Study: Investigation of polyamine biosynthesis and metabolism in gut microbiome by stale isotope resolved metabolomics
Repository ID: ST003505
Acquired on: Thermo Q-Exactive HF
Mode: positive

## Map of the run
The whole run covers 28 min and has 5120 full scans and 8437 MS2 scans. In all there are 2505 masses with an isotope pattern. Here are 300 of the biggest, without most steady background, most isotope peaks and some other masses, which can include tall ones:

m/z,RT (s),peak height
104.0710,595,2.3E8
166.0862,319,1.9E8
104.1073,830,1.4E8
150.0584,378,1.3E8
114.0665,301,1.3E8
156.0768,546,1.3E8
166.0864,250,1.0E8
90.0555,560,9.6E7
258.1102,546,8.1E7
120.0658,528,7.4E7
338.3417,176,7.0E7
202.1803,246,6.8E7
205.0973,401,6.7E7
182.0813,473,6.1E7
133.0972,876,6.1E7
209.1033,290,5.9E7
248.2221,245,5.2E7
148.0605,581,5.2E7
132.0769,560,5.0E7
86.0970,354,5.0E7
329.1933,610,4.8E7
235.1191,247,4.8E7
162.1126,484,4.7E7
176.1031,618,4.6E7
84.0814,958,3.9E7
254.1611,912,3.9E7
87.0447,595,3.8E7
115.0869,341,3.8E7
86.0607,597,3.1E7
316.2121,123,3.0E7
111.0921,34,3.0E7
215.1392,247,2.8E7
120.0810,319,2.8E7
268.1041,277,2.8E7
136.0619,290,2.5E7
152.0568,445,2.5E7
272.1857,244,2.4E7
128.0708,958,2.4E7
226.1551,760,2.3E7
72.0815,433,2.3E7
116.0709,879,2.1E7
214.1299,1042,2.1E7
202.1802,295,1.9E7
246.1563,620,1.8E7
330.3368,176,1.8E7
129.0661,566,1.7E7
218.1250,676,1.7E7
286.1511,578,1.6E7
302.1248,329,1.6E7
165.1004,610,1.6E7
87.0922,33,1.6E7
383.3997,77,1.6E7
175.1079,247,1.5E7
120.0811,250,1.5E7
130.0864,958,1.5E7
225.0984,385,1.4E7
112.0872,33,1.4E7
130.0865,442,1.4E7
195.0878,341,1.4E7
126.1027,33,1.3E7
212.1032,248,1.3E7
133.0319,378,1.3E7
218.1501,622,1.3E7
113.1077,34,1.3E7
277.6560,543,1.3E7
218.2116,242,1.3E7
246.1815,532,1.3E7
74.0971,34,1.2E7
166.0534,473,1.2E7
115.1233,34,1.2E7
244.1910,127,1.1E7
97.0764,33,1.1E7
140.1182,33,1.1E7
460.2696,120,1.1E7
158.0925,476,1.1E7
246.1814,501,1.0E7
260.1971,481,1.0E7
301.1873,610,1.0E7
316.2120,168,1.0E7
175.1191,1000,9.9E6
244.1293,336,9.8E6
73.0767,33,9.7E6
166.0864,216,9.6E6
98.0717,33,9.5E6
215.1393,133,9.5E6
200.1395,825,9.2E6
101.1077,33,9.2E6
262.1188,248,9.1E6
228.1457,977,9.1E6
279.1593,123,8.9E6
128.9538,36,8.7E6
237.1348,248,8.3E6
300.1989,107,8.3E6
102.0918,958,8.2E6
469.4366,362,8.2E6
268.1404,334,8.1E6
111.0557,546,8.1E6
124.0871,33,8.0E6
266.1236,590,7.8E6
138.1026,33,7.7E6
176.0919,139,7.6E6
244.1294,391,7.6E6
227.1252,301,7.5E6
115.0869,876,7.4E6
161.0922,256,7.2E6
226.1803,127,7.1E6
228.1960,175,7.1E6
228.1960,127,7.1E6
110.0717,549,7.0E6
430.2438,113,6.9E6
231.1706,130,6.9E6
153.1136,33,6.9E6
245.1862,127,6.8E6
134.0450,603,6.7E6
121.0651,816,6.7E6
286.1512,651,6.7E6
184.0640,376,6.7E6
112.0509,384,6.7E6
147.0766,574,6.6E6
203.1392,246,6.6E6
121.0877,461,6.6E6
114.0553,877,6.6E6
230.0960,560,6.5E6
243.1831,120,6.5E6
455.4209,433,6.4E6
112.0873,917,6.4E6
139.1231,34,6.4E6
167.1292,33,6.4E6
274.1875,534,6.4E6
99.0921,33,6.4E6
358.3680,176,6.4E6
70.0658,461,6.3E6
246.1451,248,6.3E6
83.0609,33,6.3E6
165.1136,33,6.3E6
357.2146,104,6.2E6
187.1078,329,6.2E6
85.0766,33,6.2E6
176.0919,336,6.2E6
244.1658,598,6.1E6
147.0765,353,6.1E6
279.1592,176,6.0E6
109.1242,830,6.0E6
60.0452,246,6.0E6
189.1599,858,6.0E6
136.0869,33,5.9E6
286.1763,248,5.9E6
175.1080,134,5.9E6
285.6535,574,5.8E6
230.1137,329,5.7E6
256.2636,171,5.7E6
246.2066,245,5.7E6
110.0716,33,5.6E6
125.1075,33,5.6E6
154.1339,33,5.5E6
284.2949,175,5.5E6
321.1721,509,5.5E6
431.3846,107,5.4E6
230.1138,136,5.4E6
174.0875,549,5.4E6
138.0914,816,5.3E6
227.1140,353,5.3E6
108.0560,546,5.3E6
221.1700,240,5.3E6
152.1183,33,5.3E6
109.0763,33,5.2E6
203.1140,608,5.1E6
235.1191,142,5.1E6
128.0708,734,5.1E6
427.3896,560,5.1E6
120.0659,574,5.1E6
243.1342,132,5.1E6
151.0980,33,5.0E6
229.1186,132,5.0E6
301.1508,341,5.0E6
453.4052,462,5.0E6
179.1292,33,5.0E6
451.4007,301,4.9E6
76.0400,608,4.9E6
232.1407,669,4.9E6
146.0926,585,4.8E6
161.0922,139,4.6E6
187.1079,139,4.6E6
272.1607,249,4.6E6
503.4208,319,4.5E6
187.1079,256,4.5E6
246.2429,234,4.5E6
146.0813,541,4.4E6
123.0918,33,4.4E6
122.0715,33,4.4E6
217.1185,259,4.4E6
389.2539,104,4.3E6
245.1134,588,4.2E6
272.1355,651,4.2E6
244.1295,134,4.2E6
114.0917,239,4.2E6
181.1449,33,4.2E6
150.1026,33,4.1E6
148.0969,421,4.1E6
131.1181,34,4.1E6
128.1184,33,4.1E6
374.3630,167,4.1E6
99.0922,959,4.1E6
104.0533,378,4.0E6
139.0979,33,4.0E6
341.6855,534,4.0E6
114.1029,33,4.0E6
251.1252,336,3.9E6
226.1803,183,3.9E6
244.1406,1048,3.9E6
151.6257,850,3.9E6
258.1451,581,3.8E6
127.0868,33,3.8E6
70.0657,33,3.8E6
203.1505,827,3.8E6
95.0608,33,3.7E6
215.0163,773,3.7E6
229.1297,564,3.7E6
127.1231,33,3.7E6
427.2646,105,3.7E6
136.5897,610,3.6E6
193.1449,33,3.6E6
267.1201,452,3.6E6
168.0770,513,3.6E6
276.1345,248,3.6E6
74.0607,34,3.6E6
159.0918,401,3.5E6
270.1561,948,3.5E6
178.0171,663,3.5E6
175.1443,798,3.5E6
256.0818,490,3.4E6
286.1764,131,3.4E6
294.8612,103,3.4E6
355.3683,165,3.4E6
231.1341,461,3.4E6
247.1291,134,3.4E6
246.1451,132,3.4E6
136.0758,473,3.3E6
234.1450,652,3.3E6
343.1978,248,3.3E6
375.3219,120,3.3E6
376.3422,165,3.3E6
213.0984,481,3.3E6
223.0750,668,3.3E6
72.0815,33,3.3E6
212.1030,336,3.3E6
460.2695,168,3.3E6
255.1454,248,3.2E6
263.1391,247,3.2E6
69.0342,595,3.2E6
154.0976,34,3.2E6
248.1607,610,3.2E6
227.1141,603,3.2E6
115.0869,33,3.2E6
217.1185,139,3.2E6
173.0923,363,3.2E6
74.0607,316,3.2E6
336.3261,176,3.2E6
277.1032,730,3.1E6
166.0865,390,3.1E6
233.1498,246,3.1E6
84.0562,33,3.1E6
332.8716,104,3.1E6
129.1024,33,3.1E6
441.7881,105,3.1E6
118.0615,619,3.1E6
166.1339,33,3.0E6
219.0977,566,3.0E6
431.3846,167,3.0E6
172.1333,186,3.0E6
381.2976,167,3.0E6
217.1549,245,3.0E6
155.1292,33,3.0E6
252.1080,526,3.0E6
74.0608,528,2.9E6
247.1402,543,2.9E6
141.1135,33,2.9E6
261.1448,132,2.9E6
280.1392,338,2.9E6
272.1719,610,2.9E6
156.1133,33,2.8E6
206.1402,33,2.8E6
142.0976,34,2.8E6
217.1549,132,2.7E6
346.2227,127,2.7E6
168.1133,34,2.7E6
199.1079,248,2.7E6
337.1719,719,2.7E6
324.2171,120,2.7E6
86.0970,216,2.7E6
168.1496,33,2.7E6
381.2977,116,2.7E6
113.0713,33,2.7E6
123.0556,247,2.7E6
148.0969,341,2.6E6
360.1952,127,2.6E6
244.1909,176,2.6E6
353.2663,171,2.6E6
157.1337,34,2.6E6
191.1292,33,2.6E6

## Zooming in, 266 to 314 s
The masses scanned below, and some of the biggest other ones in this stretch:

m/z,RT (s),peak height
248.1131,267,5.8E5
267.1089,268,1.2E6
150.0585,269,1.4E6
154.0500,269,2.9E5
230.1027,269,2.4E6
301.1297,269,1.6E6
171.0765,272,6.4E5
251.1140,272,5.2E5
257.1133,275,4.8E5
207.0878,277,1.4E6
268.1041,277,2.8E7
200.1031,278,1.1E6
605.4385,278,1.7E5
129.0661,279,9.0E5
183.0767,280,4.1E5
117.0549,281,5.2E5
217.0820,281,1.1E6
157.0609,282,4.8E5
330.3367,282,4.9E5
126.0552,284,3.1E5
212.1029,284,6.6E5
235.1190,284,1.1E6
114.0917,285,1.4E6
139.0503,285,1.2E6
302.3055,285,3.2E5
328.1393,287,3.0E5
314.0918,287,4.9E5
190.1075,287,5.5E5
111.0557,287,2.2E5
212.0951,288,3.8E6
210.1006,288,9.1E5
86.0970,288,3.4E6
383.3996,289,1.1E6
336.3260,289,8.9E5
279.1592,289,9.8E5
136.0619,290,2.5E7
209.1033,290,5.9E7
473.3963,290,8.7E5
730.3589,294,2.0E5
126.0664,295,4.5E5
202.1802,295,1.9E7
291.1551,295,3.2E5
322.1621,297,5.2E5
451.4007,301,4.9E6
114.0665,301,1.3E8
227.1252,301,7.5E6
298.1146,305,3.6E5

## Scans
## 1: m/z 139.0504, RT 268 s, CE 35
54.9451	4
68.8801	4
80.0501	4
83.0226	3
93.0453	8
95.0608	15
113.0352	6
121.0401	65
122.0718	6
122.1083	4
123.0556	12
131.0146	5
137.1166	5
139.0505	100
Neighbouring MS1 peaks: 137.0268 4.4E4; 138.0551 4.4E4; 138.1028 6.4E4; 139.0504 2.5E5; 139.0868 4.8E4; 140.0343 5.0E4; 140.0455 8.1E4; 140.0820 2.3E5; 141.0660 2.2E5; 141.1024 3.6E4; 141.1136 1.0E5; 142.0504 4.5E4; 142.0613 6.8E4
Likely Urocanic acid, O=C(O)C=Cc1cnc[nH]1 (C6H6N2O2, [M+H]+). Class: Azoles.
Structure candidates for C6H6N2O2 [M+H]+, most likely first: 0.86 Urocanic acid, O=C(O)C=Cc1cnc[nH]1; 0.14 other
Assigned peaks: m/z 80.0501 C5H6N+ (CHNO2 lost); m/z 93.0453 C5H5N2+ (CH2O2 lost); m/z 95.0608 C5H7N2+ (CO2 lost); m/z 113.0352 C4H5N2O2+ (C2H2 lost); m/z 121.0401 C6H5N2O+ (H2O lost); m/z 139.0505 precursor

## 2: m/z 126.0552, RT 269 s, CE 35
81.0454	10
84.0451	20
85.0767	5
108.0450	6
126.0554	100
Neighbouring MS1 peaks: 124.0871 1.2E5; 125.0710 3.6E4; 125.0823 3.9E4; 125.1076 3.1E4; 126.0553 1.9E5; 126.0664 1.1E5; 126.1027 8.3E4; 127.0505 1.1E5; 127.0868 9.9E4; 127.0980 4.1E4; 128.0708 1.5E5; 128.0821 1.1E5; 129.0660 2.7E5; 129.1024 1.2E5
Ion formula C6H8NO2+; adduct and structure open.
Assigned peaks: m/z 84.0451 C4H6NO+ (C2H2O lost); m/z 108.0450 C6H6NO+ (H2O lost); m/z 126.0554 precursor

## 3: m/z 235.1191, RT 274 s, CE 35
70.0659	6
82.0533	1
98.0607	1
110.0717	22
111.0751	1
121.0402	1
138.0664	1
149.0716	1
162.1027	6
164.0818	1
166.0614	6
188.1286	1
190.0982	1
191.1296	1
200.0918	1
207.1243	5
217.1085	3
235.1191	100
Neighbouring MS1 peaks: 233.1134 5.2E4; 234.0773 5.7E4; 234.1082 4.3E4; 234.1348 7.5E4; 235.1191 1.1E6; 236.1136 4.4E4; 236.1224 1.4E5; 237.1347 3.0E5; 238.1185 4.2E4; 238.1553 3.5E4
Putatively Cyclo(his-pro) (C11H14N4O2, [M+H]+): O=C1NC(Cc2cnc[nH]2)C(=O)N2CCCC12. Compound class: Carboxylic acids and derivatives.
Assigned peaks: m/z 70.0659 C4H8N+; m/z 110.0717 C5H8N3+; m/z 138.0664 C6H8N3O+ (C5H7NO lost); m/z 162.1027 C9H12N3+ (C2H3NO2 lost); m/z 166.0614 C7H8N3O2+ (C4H7N lost); m/z 190.0982 C10H12N3O+ (CH3NO lost); m/z 207.1243 C10H15N4O+ (CO lost); m/z 217.1085 C11H13N4O+ (H2O lost); m/z 235.1191 precursor

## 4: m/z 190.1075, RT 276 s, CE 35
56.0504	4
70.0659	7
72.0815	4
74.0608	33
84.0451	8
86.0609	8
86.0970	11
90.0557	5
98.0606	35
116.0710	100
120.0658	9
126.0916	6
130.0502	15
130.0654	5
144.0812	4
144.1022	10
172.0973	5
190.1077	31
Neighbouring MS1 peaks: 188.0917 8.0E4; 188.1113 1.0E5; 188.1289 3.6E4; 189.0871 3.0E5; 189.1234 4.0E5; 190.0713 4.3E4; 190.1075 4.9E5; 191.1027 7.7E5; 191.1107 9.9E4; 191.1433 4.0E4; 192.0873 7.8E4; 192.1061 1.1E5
Ion formula C8H16NO4+; adduct and structure open. Class: Carboxylic acids and derivatives.
Assigned peaks: m/z 56.0504 C3H6N+; m/z 70.0659 C4H8N+; m/z 72.0815 C4H10N+; m/z 74.0608 C3H8NO+; m/z 84.0451 C4H6NO+; m/z 86.0609 C4H8NO+; m/z 86.0970 C5H12N+; m/z 90.0557 C3H8NO2+; m/z 98.0606 C5H8NO+ (C3H8O3 lost); m/z 116.0710 C5H10NO2+ (C3H6O2 lost); m/z 120.0658 C4H10NO3+ (C4H6O lost); m/z 126.0916 C7H12NO+ (CH2O2 + H2O lost); m/z 130.0502 C5H8NO3+ (C3H8O lost); m/z 144.1022 C7H14NO2+ (CH2O2 lost); m/z 172.0973 C8H14NO3+ (H2O lost); m/z 190.1077 precursor

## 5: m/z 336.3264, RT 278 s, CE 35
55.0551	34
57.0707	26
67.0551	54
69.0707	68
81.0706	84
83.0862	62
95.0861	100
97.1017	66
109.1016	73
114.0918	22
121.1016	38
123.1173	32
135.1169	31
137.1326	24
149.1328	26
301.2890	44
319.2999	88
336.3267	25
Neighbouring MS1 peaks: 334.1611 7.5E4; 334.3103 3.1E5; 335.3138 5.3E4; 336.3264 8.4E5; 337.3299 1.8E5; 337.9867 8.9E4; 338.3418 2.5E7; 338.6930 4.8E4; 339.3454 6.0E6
Ion C22H42NO+, likely [M+H]+ of C22H41NO; structure open.
Assigned peaks: m/z 55.0551 C4H7+; m/z 57.0707 C4H9+; m/z 67.0551 C5H7+; m/z 69.0707 C5H9+; m/z 81.0706 C6H9+; m/z 83.0862 C6H11+; m/z 95.0861 C7H11+; m/z 97.1017 C7H13+; m/z 109.1016 C8H13+; m/z 114.0918 C6H12NO+; m/z 121.1016 C9H13+; m/z 123.1173 C9H15+; m/z 135.1169 C10H15+; m/z 137.1326 C10H17+; m/z 149.1328 C11H17+; m/z 319.2999 C22H39O+ (NH3 lost); m/z 336.3267 precursor

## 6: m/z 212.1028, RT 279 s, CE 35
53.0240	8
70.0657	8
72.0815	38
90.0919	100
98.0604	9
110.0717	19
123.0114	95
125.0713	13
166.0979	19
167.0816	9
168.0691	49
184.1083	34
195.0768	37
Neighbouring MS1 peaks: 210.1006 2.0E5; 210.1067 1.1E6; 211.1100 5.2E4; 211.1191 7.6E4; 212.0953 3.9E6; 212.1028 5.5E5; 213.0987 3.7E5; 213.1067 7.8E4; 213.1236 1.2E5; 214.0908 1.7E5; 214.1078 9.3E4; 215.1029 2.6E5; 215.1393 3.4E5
Losses from the precursor: NH3 to 195.0768, CO to 184.1083. Low-mass fragments fit 166.0979 C8H12N3O+, 125.0713 C6H9N2O+, 110.0717 C5H8N3+, 98.0604 C5H8NO+, 90.0919 C4H12NO+, 72.0815 C4H10N+, 70.0657 C4H8N+. Possible markers: 110.0717 (histidine immonium). No formula scored well. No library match. The spectrum may be mixed.

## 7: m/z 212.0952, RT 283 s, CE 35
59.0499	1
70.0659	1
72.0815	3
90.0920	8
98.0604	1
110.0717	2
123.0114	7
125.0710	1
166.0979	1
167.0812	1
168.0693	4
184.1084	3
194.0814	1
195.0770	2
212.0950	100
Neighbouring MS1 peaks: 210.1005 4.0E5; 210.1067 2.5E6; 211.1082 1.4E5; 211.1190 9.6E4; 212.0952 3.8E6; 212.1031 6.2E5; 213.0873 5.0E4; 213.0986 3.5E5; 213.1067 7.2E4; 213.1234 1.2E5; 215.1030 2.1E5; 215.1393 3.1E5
Ion formula C7H18NO4S+; adduct and structure open. Class: Organic sulfonic acids and derivatives.
Assigned peaks: m/z 59.0499 C3H7O+; m/z 70.0659 C4H8N+; m/z 72.0815 C4H10N+; m/z 90.0920 C4H12NO+; m/z 98.0604 C5H8NO+; m/z 123.0114 C3H7O3S+ (C4H11NO lost); m/z 168.0693 C5H14NO3S+ (C2H4O lost); m/z 212.0950 precursor

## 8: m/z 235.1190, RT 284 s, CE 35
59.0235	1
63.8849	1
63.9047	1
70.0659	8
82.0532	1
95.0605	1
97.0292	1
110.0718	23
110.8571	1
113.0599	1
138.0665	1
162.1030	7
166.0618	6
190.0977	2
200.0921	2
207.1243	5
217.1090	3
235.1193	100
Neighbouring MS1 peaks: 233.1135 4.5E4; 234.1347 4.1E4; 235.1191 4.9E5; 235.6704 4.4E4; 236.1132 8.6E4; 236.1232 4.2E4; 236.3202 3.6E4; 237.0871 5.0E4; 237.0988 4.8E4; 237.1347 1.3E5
[M+H]+, C11H14N4O2, O=C1NC(Cc2cnc[nH]2)C(=O)N2CCCC12, Cyclo(his-pro) [level 2]. Belongs to Organic acids and derivatives / Carboxylic acids and derivatives.
Assigned peaks: m/z 70.0659 C4H8N+; m/z 110.0718 C5H8N3+; m/z 138.0665 C6H8N3O+ (C5H7NO lost); m/z 162.1030 C9H12N3+ (C2H3NO2 lost); m/z 166.0618 C7H8N3O2+ (C4H7N lost); m/z 190.0977 C10H12N3O+ (CH3NO lost); m/z 207.1243 C10H15N4O+ (CO lost); m/z 217.1090 C11H13N4O+ (H2O lost); m/z 235.1193 precursor

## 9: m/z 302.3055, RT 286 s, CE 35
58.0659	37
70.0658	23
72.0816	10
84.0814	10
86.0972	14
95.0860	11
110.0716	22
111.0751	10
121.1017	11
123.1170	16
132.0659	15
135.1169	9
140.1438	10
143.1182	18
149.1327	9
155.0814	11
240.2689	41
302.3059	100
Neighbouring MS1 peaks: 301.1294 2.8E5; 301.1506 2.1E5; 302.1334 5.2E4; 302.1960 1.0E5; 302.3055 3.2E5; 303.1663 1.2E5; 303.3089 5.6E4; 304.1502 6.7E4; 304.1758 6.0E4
Ion C18H40NO2+, likely [M+H]+ of C18H39NO2; structure open.
Assigned peaks: m/z 58.0659 C3H8N+; m/z 70.0658 C4H8N+; m/z 72.0816 C4H10N+; m/z 84.0814 C5H10N+; m/z 86.0972 C5H12N+; m/z 95.0860 C7H11+; m/z 121.1017 C9H13+; m/z 123.1170 C9H15+; m/z 135.1169 C10H15+; m/z 140.1438 C9H18N+; m/z 149.1327 C11H17+; m/z 240.2689 C16H34N+ (C2H6O2 lost); m/z 302.3059 precursor

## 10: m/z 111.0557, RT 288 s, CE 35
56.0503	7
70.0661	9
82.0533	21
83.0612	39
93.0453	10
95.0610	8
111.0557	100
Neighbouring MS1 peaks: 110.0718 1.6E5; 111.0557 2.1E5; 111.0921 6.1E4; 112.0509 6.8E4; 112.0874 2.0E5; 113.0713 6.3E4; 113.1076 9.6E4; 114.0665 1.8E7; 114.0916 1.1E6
Ion C5H7N2O+, likely [M+H]+ of C5H6N2O; structure open. Class: Azoles.
Structure candidates for C5H6N2O [M+H]+, most likely first: 0.39 Imidazole-4-acetaldehyde, O=CCc1c[nH]cn1; 0.61 other
Assigned peaks: m/z 56.0503 C3H6N+ (C2HNO lost); m/z 83.0612 C4H7N2+ (CO lost); m/z 93.0453 C5H5N2+ (H2O lost); m/z 111.0557 precursor

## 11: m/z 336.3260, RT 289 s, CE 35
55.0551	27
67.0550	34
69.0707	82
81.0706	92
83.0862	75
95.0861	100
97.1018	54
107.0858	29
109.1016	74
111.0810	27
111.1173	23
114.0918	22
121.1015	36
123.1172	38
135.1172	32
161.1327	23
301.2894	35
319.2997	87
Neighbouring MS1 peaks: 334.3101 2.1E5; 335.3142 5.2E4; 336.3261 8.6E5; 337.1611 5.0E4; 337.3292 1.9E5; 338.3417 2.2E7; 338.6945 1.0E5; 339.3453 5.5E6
A weak lead: FA 22:2 amide, C22H41NO, [M+H]+.
Assigned peaks: m/z 55.0551 C4H7+; m/z 67.0550 C5H7+; m/z 69.0707 C5H9+; m/z 81.0706 C6H9+; m/z 83.0862 C6H11+; m/z 95.0861 C7H11+; m/z 97.1018 C7H13+; m/z 107.0858 C8H11+; m/z 109.1016 C8H13+; m/z 111.0810 C7H11O+; m/z 111.1173 C8H15+; m/z 114.0918 C6H12NO+; m/z 121.1015 C9H13+; m/z 123.1172 C9H15+; m/z 135.1172 C10H15+; m/z 161.1327 C12H17+; m/z 301.2894 C22H37+ (H2O + NH3 lost)

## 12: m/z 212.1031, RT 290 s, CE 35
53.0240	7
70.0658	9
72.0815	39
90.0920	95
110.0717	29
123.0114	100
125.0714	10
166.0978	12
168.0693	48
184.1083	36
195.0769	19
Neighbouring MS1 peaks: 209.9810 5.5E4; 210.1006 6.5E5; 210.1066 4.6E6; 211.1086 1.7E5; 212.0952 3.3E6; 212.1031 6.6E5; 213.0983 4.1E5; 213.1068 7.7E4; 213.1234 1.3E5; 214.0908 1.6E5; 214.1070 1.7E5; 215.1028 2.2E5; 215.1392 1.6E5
Losses from the precursor: CO to 184.1083. Low-mass fragments fit 166.0978 C8H12N3O+, 125.0714 C6H9N2O+, 110.0717 C5H8N3+, 90.0920 C4H12NO+, 72.0815 C4H10N+, 70.0658 C4H8N+. Possible markers: 110.0717 (histidine immonium). No formula scored well. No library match. The spectrum may be mixed.

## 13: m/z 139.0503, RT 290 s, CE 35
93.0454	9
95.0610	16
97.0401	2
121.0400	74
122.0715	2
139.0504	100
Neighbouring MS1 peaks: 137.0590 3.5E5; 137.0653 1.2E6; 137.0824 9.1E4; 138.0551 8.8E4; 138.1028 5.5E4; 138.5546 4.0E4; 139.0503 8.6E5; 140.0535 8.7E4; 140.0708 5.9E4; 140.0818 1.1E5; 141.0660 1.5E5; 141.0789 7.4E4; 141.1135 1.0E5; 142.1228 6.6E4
[M+H]+ of C6H6N2O2; probably Urocanic acid, O=C(O)C=Cc1cnc[nH]1 or a near isomer. Class: Azoles.
Structure candidates for C6H6N2O2 [M+H]+, most likely first: 0.40 Urocanic acid, O=C(O)C=Cc1cnc[nH]1; 0.60 other
Assigned peaks: m/z 93.0454 C5H5N2+ (CH2O2 lost); m/z 95.0610 C5H7N2+ (CO2 lost); m/z 121.0400 C6H5N2O+ (H2O lost); m/z 139.0504 precursor

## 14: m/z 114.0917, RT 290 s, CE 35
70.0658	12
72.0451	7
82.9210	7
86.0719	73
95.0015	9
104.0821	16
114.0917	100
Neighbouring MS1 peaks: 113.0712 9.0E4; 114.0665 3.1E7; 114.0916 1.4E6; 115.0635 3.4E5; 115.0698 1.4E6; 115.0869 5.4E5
Ion formula C6H12NO+; adduct and structure open. A better scan would help confirm this. The spectrum may be mixed.

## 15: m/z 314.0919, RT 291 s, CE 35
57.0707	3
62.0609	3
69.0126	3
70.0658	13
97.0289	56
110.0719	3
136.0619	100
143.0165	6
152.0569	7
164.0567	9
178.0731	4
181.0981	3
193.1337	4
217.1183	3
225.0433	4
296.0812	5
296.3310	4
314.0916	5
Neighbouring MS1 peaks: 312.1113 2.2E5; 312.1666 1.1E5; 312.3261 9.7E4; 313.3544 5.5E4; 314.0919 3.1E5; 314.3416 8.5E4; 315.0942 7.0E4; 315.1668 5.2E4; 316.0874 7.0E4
[M+H]+ of C11H15N5O4S; best candidate, uncertain: 5'-Deoxy-5'-(methylsulfinyl)adenosine, C[S+]([O-])CC1OC(n2cnc3c(N)ncnc32)C(O)C1O. Class: 5'-deoxyribonucleosides.
Structure candidates for C11H15N5O4S [M+H]+, most likely first: 0.69 5'-Deoxy-5'-(methylsulfinyl)adenosine, C[S+]([O-])CC1OC(n2cnc3c(N)ncnc32)C(O)C1O; 0.31 other
Assigned peaks: m/z 70.0658 C4H8N+; m/z 97.0289 C5H5O2+; m/z 143.0165 C6H7O2S+; m/z 152.0569 C5H6N5O+; m/z 164.0567 C6H6N5O+; m/z 314.0916 precursor

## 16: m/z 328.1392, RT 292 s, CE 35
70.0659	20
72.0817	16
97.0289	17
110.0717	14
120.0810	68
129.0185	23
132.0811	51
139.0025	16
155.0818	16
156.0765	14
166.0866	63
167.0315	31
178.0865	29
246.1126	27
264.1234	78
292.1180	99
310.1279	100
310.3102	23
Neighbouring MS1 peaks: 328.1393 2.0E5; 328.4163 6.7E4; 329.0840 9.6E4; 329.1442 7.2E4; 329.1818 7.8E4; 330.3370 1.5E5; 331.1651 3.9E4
Ion C15H22NO7+, likely [M+H]+ of C15H21NO7; structure open.
Assigned peaks: m/z 70.0659 C4H8N+; m/z 72.0817 C4H10N+; m/z 97.0289 C5H5O2+; m/z 120.0810 C8H10N+; m/z 129.0185 C5H5O4+; m/z 132.0811 C9H10N+; m/z 166.0866 C9H12NO2+; m/z 178.0865 C10H12NO2+; m/z 246.1126 C14H16NO3+; m/z 264.1234 C14H18NO4+ (CH2O2 + H2O lost)

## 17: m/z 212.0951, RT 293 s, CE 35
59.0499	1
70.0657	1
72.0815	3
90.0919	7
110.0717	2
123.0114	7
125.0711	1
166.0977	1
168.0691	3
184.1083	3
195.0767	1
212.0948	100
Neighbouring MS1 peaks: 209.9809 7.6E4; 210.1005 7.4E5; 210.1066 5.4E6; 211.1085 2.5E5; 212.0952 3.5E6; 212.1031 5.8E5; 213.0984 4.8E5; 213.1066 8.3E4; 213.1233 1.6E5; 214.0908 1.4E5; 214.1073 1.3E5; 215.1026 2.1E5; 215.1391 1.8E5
Ion formula probably C7H18NO4S+. Class: Organic sulfonic acids and derivatives.
Structure candidates for C7H17NO4S [M]+, most likely first: 0.37 C[N+](C)(CCO)CCCS(=O)(=O)[O-]; 0.63 other
Assigned peaks: m/z 59.0499 C3H7O+; m/z 70.0657 C4H8N+; m/z 72.0815 C4H10N+; m/z 90.0919 C4H12NO+; m/z 123.0114 C3H7O3S+ (C4H11NO lost); m/z 168.0691 C5H14NO3S+ (C2H4O lost); m/z 212.0948 precursor

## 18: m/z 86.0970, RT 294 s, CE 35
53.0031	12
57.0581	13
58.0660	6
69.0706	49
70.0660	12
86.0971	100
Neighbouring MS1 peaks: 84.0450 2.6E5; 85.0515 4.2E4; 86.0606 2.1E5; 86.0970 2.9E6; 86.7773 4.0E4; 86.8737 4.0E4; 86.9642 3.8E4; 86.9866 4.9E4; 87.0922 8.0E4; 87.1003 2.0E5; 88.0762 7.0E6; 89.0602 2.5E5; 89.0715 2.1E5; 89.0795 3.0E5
Losses from the precursor: NH3 to 69.0706, C2H4 to 58.0660. Low-mass fragments fit 70.0660 C4H8N+, 69.0706 C5H9+. Possible markers: 70.0660 (proline immonium). No formula scored well. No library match.

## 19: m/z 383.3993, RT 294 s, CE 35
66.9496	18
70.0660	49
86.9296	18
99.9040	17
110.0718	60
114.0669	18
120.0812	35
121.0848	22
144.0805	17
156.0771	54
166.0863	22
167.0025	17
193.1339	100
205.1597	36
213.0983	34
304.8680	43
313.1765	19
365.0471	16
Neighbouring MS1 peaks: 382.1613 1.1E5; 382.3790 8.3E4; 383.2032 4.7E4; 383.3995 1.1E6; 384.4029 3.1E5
Ion formula probably C24H51N2O+. Another ion of the same compound would help confirm this. Some main peaks are unassigned, so the spectrum may be mixed.

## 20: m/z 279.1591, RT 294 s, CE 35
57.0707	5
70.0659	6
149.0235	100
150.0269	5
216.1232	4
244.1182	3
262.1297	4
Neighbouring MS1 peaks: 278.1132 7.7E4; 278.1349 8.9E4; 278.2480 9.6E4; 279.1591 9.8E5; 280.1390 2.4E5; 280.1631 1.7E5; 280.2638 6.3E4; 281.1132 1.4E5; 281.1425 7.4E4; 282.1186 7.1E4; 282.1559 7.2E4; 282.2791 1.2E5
Ion formula C16H23O4+; adduct and structure open. Class: Benzene and substituted derivatives. A better scan would help confirm this.
Structure candidates for C16H22O4 [M+H]+, most likely first: 0.09 Dibutyl phthalate, CCCCOC(=O)c1ccccc1C(=O)OCCCC; 0.06 Diisobutyl phthalate, CC(C)COC(=O)c1ccccc1C(=O)OCC(C)C; 0.06 Octyl hydrogen phthalate, CCCCCCCCOC(=O)c1ccccc1C(=O)O; 0.03 2-Methyl butyl propyl phthalate, CCCOC(=O)c1ccccc1C(=O)OCC(C)CC; 0.76 other
Assigned peaks: m/z 57.0707 C4H9+; m/z 149.0235 C8H5O3+

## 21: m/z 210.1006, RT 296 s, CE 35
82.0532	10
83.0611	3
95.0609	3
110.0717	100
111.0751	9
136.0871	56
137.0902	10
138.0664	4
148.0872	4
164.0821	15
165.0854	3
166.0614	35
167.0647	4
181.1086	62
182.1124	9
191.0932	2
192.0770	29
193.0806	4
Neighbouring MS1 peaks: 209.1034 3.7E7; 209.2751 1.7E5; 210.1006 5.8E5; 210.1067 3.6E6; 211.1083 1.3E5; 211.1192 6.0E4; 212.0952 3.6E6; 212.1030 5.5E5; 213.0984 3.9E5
Low-mass fragments fit 166.0614 C7H8N3O2+, 164.0821 C8H10N3O+, 136.0871 C7H10N3+, 110.0717 C5H8N3+. Possible markers: 110.0717 (histidine immonium). No formula scored well. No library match. The spectrum may be mixed.

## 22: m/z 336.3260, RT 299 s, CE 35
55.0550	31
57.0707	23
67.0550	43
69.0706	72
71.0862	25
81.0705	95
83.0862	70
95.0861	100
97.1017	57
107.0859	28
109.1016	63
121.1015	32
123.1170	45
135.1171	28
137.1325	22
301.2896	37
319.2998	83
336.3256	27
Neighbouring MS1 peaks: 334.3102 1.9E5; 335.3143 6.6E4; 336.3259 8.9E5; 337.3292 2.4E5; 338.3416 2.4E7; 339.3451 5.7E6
A weak lead: FA 22:2 amide, C22H41NO, [M+H]+.
Assigned peaks: m/z 55.0550 C4H7+; m/z 57.0707 C4H9+; m/z 67.0550 C5H7+; m/z 69.0706 C5H9+; m/z 71.0862 C5H11+; m/z 81.0705 C6H9+; m/z 83.0862 C6H11+; m/z 95.0861 C7H11+; m/z 97.1017 C7H13+; m/z 107.0859 C8H11+; m/z 109.1016 C8H13+; m/z 121.1015 C9H13+; m/z 123.1170 C9H15+; m/z 135.1171 C10H15+; m/z 137.1325 C10H17+; m/z 301.2896 C22H37+ (H2O + NH3 lost); m/z 319.2998 C22H39O+ (NH3 lost); m/z 336.3256 precursor

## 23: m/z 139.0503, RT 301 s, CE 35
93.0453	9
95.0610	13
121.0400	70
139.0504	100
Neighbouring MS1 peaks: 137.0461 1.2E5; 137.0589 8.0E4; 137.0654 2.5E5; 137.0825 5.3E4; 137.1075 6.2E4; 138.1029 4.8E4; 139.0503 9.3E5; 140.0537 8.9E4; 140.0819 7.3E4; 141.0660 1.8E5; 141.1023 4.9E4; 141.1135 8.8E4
[M+H]+ of C6H6N2O2; probably Urocanic acid, O=C(O)C=Cc1cnc[nH]1 or a near isomer. Class: Azoles.
Structure candidates for C6H6N2O2 [M+H]+, most likely first: 0.40 Urocanic acid, O=C(O)C=Cc1cnc[nH]1; 0.60 other
Assigned peaks: m/z 93.0453 C5H5N2+ (CH2O2 lost); m/z 95.0610 C5H7N2+ (CO2 lost); m/z 121.0400 C6H5N2O+ (H2O lost); m/z 139.0504 precursor

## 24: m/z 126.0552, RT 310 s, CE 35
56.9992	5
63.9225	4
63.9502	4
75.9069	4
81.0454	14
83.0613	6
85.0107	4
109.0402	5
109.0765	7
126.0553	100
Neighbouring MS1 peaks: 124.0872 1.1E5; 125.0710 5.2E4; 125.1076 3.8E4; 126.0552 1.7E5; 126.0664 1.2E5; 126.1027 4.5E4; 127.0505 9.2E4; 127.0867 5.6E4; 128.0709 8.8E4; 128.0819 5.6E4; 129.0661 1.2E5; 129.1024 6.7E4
Ion formula probably C6H8NO2+.

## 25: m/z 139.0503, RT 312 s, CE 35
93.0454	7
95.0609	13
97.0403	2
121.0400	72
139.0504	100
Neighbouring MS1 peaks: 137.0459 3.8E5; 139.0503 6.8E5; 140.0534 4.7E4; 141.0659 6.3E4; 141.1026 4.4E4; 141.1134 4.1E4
[M+H]+ of C6H6N2O2; probably Urocanic acid, O=C(O)C=Cc1cnc[nH]1 or a near isomer. Class: Azoles.
Structure candidates for C6H6N2O2 [M+H]+, most likely first: 0.40 Urocanic acid, O=C(O)C=Cc1cnc[nH]1; 0.60 other
Assigned peaks: m/z 93.0454 C5H5N2+ (CH2O2 lost); m/z 95.0609 C5H7N2+ (CO2 lost); m/z 121.0400 C6H5N2O+ (H2O lost); m/z 139.0504 precursor

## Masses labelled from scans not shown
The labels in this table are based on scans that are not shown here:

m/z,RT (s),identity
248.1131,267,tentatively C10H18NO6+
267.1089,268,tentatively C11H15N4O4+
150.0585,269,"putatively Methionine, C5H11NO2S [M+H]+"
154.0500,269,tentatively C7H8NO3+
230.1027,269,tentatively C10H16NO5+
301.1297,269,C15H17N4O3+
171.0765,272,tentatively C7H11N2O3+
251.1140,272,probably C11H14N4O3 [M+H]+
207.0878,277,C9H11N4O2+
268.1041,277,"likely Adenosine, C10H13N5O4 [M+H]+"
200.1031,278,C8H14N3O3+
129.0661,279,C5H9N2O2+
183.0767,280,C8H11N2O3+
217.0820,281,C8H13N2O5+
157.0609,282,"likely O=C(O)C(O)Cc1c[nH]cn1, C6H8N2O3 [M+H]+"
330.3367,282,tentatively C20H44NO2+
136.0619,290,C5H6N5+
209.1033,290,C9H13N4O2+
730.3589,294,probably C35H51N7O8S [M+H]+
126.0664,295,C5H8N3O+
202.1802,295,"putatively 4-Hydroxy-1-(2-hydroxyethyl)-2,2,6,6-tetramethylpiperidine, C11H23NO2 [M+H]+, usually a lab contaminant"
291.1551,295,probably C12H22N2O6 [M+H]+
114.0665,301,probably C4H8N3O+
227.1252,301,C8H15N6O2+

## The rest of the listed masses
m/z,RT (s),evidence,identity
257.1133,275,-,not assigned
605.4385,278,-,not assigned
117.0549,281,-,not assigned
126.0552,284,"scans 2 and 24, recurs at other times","C6H8NO2+ (perhaps background, or a peak's tail)"
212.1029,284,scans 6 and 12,not assigned
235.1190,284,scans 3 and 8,"putatively Cyclo(his-pro), C11H14N4O2 [M+H]+"
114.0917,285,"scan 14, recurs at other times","probably C6H12NO+ (the spectrum may be mixed) (perhaps background, or a peak's tail)"
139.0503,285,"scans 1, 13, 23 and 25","likely Urocanic acid, C6H6N2O2 [M+H]+"
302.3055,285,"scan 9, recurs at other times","probably C18H39NO2 [M+H]+ (perhaps background, or a peak's tail)"
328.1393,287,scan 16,probably C15H21NO7 [M+H]+
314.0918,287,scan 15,"tentatively 5'-Deoxy-5'-(methylsulfinyl)adenosine, C11H15N5O4S [M+H]+"
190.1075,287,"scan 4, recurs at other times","C8H16NO4+ (perhaps background, or a peak's tail)"
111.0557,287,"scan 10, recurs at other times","probably C5H6N2O [M+H]+ (perhaps background, or a peak's tail)"
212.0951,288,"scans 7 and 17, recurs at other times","C7H18NO4S+ (perhaps background, or a peak's tail)"
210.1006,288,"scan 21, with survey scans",probably an isotope peak of 209.1033
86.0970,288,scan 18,not assigned
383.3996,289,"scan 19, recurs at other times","tentatively C24H51N2O+ (the spectrum may be mixed) (perhaps background, or a peak's tail)"
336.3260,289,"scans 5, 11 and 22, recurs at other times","tentatively FA 22:2 amide, C22H41NO [M+H]+, usually a lab contaminant (perhaps background, or a peak's tail)"
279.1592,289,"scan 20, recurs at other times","probably C16H23O4+ (perhaps background, or a peak's tail)"
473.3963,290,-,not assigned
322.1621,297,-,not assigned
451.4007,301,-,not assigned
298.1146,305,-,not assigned